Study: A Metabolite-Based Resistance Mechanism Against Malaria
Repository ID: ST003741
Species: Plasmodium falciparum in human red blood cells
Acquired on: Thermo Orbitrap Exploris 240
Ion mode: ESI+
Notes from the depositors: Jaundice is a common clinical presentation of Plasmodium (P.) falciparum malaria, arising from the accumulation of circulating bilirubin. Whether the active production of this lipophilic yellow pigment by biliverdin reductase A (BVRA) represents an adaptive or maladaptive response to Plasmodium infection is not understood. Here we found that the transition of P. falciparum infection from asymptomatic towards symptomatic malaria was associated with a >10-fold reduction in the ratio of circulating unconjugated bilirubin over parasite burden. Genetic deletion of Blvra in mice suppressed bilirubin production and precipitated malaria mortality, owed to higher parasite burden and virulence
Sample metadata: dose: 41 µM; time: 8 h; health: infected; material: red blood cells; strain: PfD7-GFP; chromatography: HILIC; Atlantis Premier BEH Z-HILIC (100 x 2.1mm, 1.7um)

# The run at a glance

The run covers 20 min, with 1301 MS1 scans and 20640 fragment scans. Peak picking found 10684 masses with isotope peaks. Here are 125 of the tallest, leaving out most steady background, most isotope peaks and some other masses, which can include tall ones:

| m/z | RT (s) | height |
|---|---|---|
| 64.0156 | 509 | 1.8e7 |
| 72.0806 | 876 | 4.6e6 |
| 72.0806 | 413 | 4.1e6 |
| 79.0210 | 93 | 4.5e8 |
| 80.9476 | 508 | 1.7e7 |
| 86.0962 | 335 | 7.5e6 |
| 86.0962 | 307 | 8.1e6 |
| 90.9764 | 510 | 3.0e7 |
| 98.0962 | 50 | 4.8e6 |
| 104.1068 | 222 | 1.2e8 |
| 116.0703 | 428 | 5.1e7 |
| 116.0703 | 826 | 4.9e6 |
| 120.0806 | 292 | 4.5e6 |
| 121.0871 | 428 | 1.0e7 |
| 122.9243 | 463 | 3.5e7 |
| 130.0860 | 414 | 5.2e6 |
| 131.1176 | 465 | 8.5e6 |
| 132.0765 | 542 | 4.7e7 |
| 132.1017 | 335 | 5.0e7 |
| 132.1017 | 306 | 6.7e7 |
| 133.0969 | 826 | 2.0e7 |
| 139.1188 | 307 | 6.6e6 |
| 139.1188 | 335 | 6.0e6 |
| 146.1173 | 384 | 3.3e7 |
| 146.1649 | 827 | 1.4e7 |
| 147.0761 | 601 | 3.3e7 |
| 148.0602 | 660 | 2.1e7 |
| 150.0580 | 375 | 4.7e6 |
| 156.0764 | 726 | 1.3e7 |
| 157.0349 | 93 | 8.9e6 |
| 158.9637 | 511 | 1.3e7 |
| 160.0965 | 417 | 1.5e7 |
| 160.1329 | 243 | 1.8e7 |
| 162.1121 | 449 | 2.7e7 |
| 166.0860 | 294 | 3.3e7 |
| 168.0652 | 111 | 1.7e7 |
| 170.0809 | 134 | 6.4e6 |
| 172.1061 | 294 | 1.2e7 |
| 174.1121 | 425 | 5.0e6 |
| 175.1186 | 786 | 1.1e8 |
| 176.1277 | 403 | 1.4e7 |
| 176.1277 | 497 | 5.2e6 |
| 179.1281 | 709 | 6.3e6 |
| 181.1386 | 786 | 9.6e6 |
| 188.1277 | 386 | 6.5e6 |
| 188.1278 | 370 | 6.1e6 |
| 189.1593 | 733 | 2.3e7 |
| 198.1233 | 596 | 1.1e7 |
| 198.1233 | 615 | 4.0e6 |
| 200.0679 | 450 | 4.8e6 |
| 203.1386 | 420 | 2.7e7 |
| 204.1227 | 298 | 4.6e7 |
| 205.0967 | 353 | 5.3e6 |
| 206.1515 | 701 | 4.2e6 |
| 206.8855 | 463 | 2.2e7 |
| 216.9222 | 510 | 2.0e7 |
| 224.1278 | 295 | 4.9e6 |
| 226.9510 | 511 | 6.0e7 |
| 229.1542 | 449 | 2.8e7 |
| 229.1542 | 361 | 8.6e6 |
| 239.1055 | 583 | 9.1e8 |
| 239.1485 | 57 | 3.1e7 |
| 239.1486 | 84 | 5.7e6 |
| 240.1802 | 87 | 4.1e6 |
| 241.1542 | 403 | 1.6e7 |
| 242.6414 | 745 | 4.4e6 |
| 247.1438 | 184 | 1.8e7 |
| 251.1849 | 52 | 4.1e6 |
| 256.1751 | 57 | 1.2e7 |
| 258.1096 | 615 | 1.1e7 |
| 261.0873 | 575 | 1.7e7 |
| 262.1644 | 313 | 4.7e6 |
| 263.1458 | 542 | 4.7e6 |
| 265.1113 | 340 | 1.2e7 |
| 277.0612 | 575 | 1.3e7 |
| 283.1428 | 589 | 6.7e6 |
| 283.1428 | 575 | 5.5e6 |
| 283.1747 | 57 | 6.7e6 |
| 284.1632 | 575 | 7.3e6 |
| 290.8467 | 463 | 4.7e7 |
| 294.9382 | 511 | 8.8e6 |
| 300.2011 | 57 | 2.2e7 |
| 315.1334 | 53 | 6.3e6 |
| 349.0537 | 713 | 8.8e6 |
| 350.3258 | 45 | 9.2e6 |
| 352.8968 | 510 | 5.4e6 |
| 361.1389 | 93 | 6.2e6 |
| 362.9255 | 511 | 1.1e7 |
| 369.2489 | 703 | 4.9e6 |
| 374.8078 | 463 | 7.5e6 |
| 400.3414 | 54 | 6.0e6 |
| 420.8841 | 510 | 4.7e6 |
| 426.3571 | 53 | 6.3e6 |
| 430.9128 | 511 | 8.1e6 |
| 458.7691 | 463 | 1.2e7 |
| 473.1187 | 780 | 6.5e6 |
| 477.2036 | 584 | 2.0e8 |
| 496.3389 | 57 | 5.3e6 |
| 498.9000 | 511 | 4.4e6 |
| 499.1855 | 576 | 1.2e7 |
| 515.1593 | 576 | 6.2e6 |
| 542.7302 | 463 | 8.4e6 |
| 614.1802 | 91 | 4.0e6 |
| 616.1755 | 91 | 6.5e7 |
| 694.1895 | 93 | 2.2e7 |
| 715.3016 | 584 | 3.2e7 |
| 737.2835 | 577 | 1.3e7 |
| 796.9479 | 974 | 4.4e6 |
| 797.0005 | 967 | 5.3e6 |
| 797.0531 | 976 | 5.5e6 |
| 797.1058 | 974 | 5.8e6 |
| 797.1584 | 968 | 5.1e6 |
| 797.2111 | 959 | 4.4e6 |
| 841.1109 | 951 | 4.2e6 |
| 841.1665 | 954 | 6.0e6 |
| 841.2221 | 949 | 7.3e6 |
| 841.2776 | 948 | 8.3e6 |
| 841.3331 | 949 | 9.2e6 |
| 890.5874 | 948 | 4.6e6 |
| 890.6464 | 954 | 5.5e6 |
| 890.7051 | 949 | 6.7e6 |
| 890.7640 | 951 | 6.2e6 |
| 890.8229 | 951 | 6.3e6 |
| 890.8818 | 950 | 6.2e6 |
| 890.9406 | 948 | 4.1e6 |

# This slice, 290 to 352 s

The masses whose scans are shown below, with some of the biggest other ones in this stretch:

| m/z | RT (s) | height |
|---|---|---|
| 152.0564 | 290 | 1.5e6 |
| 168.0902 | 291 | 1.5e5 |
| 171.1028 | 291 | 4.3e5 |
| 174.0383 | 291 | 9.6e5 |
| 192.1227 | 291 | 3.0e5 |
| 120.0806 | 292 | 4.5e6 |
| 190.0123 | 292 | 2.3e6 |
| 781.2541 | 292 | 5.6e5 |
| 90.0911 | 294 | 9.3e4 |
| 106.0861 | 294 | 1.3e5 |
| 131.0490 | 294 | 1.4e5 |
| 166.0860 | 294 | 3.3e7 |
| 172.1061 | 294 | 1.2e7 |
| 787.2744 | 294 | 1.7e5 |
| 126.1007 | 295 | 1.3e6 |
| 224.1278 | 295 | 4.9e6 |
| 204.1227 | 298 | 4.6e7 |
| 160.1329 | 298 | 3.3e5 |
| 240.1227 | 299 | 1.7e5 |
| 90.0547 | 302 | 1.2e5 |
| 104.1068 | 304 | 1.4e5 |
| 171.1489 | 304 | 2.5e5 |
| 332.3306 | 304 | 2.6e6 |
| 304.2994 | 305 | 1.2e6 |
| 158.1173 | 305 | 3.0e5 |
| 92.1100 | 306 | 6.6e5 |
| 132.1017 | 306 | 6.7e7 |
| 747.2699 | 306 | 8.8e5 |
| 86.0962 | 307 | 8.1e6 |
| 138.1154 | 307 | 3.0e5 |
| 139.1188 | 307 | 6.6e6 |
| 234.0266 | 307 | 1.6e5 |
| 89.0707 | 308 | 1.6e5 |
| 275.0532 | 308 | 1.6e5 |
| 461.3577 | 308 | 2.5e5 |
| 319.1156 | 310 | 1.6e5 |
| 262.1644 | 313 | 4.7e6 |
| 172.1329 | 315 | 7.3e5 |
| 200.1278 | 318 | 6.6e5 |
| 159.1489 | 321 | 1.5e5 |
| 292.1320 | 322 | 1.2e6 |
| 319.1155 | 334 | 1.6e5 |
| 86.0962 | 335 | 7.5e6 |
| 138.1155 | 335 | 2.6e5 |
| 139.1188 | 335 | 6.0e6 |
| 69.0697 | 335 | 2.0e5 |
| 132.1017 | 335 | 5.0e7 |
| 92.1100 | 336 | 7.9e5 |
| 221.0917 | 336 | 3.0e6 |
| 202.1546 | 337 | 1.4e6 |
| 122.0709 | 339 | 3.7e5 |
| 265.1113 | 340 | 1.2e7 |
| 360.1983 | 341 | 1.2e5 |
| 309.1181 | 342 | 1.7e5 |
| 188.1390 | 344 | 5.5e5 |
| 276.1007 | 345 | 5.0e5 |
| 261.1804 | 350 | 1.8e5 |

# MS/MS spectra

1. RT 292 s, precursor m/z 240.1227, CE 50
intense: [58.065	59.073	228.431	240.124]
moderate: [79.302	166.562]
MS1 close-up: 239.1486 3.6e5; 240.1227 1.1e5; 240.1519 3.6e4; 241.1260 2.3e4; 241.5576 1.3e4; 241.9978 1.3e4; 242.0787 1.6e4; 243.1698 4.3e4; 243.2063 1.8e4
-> Ion formula C12H18NO4+; adduct and structure open.
Assigned peaks: 240.124: C12H18NO4+ (precursor) | 58.065: C3H8N+

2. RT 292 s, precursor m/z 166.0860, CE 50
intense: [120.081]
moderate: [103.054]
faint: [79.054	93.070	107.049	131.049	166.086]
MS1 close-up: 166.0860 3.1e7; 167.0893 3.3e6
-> Putatively Phenylalanine (C9H11NO2, [M+H]+): C(=O)(O)C(N)Cc1ccccc1. Belongs to Organic acids and derivatives / Carboxylic acids and derivatives.
Assigned peaks: 166.086: C9H12NO2+ (precursor) | 131.049: C9H7O+ | 120.081: C8H10N+ | 107.049: C7H7O+ | 103.054: C8H7+ | 93.070: C7H9+ | 79.054: C6H7+

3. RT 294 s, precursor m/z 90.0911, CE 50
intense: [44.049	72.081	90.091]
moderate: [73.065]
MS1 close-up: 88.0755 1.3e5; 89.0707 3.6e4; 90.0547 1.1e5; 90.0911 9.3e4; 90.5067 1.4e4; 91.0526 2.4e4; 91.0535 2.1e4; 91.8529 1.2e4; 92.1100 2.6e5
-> Likely formula C4H11NO ([M+H]+, ion C4H12NO+).
Structure candidates for C4H11NO [M+H]+, most likely first: Dimethylethanolamine, CN(C)CCO: 0.23 | 2-ethoxyethanamine, CCOCCN: 0.17 | 3-aminobutan-1-ol, CC(N)CCO: 0.05 | 2-(ethylamino)ethanol, CCNCCO: 0.03 | 3-(methylamino)propan-1-ol, CNCCCO: 0.03 | other: 0.49
Assigned peaks: 90.091: C4H12NO+ (precursor) | 73.065: C4H9O+ | 72.081: C4H10N+ | 44.049: C2H6N+

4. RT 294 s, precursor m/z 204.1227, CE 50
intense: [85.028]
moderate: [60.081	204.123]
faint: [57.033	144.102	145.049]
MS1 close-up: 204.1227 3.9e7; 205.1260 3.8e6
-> Ion formula C9H18NO4+; adduct and structure open. Likely class: Carboxylic acids and derivatives.
Assigned peaks: 204.123: C9H18NO4+ (precursor) | 145.049: C6H9O4+ | 85.028: C4H5O2+ | 60.081: C3H10N+

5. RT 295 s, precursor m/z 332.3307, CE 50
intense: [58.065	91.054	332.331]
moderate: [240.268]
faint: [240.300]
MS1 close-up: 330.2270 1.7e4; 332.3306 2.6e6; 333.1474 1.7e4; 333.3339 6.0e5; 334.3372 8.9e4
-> [M]+ of C23H42N: Benzyl-dimethyl-tetradecylammonium, CCCCCCCCCCCCCC[N+](C)(C)Cc1ccccc1, or an isomer much like it. Likely class: Benzene and substituted derivatives.
Assigned peaks: 332.331: C23H42N+ (precursor) | 240.268: C16H34N+ | 91.054: C7H7+ | 58.065: C3H8N+

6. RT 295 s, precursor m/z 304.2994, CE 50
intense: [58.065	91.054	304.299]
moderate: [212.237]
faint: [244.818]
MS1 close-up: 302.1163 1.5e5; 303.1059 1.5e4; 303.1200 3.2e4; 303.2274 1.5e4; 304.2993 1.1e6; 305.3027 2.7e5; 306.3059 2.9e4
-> [M]+ of C21H38N: Benzododecinium, CCCCCCCCCCCC[N+](C)(C)Cc1ccccc1, or an isomer much like it. Likely class: Benzene and substituted derivatives.
Assigned peaks: 304.299: C21H38N+ (precursor) | 212.237: C14H30N+ | 91.054: C7H7+ | 58.065: C3H8N+

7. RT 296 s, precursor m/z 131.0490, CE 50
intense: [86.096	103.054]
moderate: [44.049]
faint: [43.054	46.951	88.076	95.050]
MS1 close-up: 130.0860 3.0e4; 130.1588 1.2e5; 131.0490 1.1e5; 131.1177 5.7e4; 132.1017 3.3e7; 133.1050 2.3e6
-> Losses from the precursor: CO to 103.054. Fragments with one fitting formula: 103.054 C8H7+.

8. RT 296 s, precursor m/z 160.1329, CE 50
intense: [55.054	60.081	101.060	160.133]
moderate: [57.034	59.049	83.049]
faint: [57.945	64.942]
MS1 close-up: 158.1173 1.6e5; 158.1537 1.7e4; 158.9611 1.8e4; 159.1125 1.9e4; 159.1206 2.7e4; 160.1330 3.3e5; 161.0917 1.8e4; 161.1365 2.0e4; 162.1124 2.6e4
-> Ion formula C8H18NO2+; adduct and structure open.
Assigned peaks: 160.133: C8H18NO2+ (precursor) | 101.060: C5H9O2+ | 83.049: C5H7O+ | 60.081: C3H10N+ | 59.049: C3H7O+ | 57.034: C3H5O+ | 55.054: C4H7+

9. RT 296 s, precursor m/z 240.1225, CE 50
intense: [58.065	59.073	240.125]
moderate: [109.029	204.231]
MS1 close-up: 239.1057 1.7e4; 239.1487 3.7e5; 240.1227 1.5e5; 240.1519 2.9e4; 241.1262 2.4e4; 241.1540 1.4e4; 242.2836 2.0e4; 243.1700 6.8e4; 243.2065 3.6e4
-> Ion formula C12H18NO4+; adduct and structure open.
Assigned peaks: 240.125: C12H18NO4+ (precursor) | 109.029: C6H5O2+ | 58.065: C3H8N+

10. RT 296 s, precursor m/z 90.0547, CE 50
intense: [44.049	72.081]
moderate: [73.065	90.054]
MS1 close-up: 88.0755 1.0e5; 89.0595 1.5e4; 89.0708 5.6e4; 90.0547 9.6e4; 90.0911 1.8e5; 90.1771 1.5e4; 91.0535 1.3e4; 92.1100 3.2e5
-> Likely formula C3H7NO2 ([M+H]+, ion C3H8NO2+). Likely class: Carboxylic acids and derivatives.
Structure candidates for C3H7NO2 [M+H]+, most likely first: Alanine, CC(N)C(=O)O: 0.43 | Sarcosine, CNCC(=O)O: 0.06 | beta-Alanine, NCCC(=O)O: 0.05 | other: 0.46
Assigned peaks: 90.054: C3H8NO2+ (precursor) | 44.049: C2H6N+

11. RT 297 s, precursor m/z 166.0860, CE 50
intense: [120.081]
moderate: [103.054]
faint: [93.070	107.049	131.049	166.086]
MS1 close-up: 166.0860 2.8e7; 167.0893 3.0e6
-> [M+H]+, C9H11NO2, NC(Cc1ccccc1)C(=O)O, Phenylalanine [level 2]. (Carboxylic acids and derivatives).
Assigned peaks: 166.086: C9H12NO2+ (precursor) | 131.049: C9H7O+ | 120.081: C8H10N+ | 107.049: C7H7O+ | 103.054: C8H7+ | 93.070: C7H9+

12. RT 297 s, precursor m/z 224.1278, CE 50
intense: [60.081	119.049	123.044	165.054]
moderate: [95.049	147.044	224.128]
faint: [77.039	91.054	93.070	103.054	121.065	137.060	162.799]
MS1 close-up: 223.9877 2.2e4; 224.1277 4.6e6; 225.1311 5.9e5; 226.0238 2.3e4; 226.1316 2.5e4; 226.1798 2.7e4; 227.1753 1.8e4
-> Ion formula C12H18NO3+; adduct and structure open. Likely class: Carboxylic acids and derivatives.
Assigned peaks: 224.128: C12H18NO3+ (precursor) | 165.054: C9H9O3+ | 147.044: C9H7O2+ | 123.044: C7H7O2+ | 119.049: C8H7O+ | 95.049: C6H7O+ | 91.054: C7H7+ | 60.081: C3H10N+

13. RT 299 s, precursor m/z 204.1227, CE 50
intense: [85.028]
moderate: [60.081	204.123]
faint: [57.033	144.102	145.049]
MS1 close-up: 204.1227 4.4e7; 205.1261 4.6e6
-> Ion formula C9H18NO4+; adduct and structure open. Likely class: Carboxylic acids and derivatives.
Assigned peaks: 204.123: C9H18NO4+ (precursor) | 145.049: C6H9O4+ | 85.028: C4H5O2+ | 60.081: C3H10N+

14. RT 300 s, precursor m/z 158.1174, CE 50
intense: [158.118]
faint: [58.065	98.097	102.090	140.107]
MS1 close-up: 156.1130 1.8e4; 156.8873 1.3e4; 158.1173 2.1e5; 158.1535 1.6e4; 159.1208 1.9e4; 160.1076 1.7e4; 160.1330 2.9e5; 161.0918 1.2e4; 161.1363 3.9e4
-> Ion formula C8H16NO2+; adduct and structure open.
Assigned peaks: 158.118: C8H16NO2+ (precursor) | 140.107: C8H14NO+ | 102.090: C5H12NO+ | 98.097: C6H12N+ | 58.065: C3H8N+

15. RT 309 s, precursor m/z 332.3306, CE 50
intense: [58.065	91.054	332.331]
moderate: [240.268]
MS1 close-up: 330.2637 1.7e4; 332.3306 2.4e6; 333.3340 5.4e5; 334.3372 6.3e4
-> [M]+ of C23H42N: Benzyl-dimethyl-tetradecylammonium, CCCCCCCCCCCCCC[N+](C)(C)Cc1ccccc1, or an isomer much like it. Likely class: Benzene and substituted derivatives.
Assigned peaks: 332.331: C23H42N+ (precursor) | 240.268: C16H34N+ | 91.054: C7H7+ | 58.065: C3H8N+

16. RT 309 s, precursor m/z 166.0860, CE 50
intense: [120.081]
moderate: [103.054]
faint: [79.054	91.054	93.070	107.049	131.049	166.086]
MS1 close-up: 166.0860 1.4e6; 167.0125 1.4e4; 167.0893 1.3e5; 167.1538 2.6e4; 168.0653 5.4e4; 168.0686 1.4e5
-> [M+H]+, C9H11NO2, NC(Cc1ccccc1)C(=O)O, Phenylalanine [level 2]. Class: Organic acids and derivatives / Carboxylic acids and derivatives.
Assigned peaks: 166.086: C9H12NO2+ (precursor) | 131.049: C9H7O+ | 120.081: C8H10N+ | 107.049: C7H7O+ | 103.054: C8H7+ | 93.070: C7H9+ | 91.054: C7H7+ | 79.054: C6H7+

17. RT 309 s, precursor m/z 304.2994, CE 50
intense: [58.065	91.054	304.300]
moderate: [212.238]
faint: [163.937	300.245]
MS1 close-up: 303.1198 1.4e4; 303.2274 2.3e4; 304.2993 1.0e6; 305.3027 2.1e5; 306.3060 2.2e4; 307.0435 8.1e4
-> Ion formula C21H38N+; adduct and structure open. Likely class: Benzene and substituted derivatives.
Assigned peaks: 304.300: C21H38N+ (precursor) | 212.238: C14H30N+ | 91.054: C7H7+ | 58.065: C3H8N+

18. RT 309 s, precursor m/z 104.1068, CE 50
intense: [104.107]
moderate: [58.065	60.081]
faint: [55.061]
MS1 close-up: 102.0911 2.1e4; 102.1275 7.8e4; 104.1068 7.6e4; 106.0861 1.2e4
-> Ion formula C5H14NO+; adduct and structure open. Likely class: Organonitrogen compounds.
Assigned peaks: 104.107: C5H14NO+ (precursor) | 60.081: C3H10N+ | 58.065: C3H8N+

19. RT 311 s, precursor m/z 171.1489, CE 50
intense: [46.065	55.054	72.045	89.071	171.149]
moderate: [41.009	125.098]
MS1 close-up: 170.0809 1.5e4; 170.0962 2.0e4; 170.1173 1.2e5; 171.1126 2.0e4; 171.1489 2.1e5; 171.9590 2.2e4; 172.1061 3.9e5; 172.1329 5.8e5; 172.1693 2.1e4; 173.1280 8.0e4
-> [M+H]+ of C9H18N2O: 3-Cyclohexyl-1,1-dimethylurea, CN(C)C(=O)NC1CCCCC1. Likely class: Organic carbonic acids and derivatives.
Structure candidates for C9H18N2O [M+H]+, most likely first: 3-Cyclohexyl-1,1-dimethylurea, CN(C)C(=O)NC1CCCCC1: 0.90 | other: 0.10
Assigned peaks: 171.149: C9H19N2O+ (precursor) | 89.071: C3H9N2O+ | 72.045: C3H6NO+ | 55.054: C4H7+ | 46.065: C2H8N+

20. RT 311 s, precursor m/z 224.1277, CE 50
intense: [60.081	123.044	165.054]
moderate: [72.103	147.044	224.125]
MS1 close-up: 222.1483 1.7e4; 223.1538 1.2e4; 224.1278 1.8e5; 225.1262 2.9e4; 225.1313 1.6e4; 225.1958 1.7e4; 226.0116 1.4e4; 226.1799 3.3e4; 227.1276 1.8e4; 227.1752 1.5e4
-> Ion formula C12H18NO3+; adduct and structure open.
Assigned peaks: 224.125: C12H18NO3+ (precursor) | 165.054: C9H9O3+ | 147.044: C9H7O2+ | 123.044: C7H7O2+ | 60.081: C3H10N+

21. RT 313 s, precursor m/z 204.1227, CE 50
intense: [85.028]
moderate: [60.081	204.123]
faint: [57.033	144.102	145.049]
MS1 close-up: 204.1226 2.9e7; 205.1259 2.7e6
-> Ion formula C9H18NO4+; adduct and structure open. Likely class: Carboxylic acids and derivatives.
Assigned peaks: 204.123: C9H18NO4+ (precursor) | 145.049: C6H9O4+ | 85.028: C4H5O2+ | 60.081: C3H10N+

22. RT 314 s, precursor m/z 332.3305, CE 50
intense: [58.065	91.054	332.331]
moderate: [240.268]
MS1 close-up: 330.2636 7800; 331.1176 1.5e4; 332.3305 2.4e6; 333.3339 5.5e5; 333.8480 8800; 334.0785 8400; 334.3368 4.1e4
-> [M]+ of C23H42N: Benzyl-dimethyl-tetradecylammonium, CCCCCCCCCCCCCC[N+](C)(C)Cc1ccccc1, or an isomer much like it. Likely class: Benzene and substituted derivatives.
Assigned peaks: 332.331: C23H42N+ (precursor) | 240.268: C16H34N+ | 91.054: C7H7+ | 58.065: C3H8N+

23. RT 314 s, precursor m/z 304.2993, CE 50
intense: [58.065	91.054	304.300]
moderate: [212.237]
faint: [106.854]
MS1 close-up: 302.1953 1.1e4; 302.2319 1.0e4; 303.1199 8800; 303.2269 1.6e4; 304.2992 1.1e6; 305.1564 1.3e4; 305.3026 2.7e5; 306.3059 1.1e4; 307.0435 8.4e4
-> [M]+ of C21H38N: Benzododecinium, CCCCCCCCCCCC[N+](C)(C)Cc1ccccc1, or an isomer much like it. Likely class: Benzene and substituted derivatives.
Assigned peaks: 304.300: C21H38N+ (precursor) | 212.237: C14H30N+ | 91.054: C7H7+ | 58.065: C3H8N+

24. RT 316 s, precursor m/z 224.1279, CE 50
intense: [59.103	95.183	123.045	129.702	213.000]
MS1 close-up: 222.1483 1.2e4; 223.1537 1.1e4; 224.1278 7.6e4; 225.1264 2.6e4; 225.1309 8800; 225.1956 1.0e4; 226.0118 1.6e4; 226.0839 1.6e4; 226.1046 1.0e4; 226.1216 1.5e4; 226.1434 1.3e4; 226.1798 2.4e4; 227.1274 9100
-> Ion formula C12H18NO3+; adduct and structure open. A better scan would help confirm this. Much of the strong signal is not assigned to this ion.

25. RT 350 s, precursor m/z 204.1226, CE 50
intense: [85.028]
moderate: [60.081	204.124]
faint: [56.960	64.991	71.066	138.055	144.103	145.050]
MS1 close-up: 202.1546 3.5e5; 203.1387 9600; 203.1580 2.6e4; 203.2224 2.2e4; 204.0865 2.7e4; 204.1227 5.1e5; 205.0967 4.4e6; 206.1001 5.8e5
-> Ion formula C9H18NO4+; adduct and structure open. Likely class: Carboxylic acids and derivatives.
Assigned peaks: 204.124: C9H18NO4+ (precursor) | 145.050: C6H9O4+ | 85.028: C4H5O2+ | 60.081: C3H10N+

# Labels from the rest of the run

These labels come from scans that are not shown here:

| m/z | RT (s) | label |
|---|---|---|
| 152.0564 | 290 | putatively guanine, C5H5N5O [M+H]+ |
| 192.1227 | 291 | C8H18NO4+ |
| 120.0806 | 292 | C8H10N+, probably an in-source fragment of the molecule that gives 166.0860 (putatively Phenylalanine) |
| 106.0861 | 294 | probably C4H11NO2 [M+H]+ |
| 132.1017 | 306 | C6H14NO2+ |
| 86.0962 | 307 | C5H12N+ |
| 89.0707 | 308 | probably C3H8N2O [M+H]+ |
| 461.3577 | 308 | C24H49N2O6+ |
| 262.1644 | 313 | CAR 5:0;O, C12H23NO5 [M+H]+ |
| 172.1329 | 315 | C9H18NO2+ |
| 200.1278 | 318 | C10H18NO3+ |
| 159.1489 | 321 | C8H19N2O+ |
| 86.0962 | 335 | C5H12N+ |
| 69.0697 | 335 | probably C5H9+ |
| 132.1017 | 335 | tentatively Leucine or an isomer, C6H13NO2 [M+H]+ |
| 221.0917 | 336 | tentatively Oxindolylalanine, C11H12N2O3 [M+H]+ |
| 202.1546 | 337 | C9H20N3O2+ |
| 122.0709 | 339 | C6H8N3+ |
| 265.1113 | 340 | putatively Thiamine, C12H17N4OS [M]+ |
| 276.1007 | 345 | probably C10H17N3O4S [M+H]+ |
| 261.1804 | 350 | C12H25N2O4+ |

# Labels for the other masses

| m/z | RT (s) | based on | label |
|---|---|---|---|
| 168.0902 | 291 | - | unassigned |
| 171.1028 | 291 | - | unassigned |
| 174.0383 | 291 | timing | probably [M+Na]+ of the molecule that gives 152.0564 (putatively guanine) |
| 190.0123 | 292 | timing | probably [M+K]+ of the molecule that gives 152.0564 (putatively guanine) |
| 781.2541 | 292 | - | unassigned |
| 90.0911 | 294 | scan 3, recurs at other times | probably C4H11NO [M+H]+ (perhaps background, or a peak's tail) |
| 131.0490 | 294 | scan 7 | unassigned |
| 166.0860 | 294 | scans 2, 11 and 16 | putatively Phenylalanine, C9H11NO2 [M+H]+ |
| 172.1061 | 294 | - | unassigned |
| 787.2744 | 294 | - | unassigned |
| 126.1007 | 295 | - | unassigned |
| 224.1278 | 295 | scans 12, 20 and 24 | C12H18NO3+ |
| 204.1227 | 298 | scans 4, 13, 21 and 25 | C9H18NO4+ |
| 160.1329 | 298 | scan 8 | C8H18NO2+ |
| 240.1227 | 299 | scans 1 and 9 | C12H18NO4+ |
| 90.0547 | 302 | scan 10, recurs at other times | probably C3H7NO2 [M+H]+ (perhaps background, or a peak's tail) |
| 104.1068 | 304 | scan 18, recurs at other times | C5H14NO+ (perhaps background, or a peak's tail) |
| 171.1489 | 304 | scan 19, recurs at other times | 3-Cyclohexyl-1,1-dimethylurea, C9H18N2O [M+H]+ (perhaps background, or a peak's tail) |
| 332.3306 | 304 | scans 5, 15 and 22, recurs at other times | Benzyl-dimethyl-tetradecylammonium or an isomer, C23H42N [M]+, usually a lab contaminant (perhaps background, or a peak's tail) |
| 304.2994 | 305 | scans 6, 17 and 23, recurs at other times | Benzododecinium or an isomer, C21H38N [M]+, usually a lab contaminant (perhaps background, or a peak's tail) |
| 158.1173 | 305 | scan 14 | C8H16NO2+ |
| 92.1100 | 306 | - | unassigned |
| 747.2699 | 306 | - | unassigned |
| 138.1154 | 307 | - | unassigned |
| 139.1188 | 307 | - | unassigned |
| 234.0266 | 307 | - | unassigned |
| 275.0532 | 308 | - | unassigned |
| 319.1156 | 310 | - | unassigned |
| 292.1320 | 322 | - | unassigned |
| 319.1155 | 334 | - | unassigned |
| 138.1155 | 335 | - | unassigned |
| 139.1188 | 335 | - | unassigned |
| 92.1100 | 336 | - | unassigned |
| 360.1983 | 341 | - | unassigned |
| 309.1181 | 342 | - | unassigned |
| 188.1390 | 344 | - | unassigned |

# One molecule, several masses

- At 290 s, 3 masses probably come from one molecule, putatively guanine (C5H5N5O): 152.0564 [M+H]+, 174.0383 [M+Na]+ and 190.0123 [M+K]+.
- At 294 s, 2 masses probably come from one molecule, putatively Phenylalanine (C9H11NO2): 166.0860 [M+H]+ and 120.0806 fragment.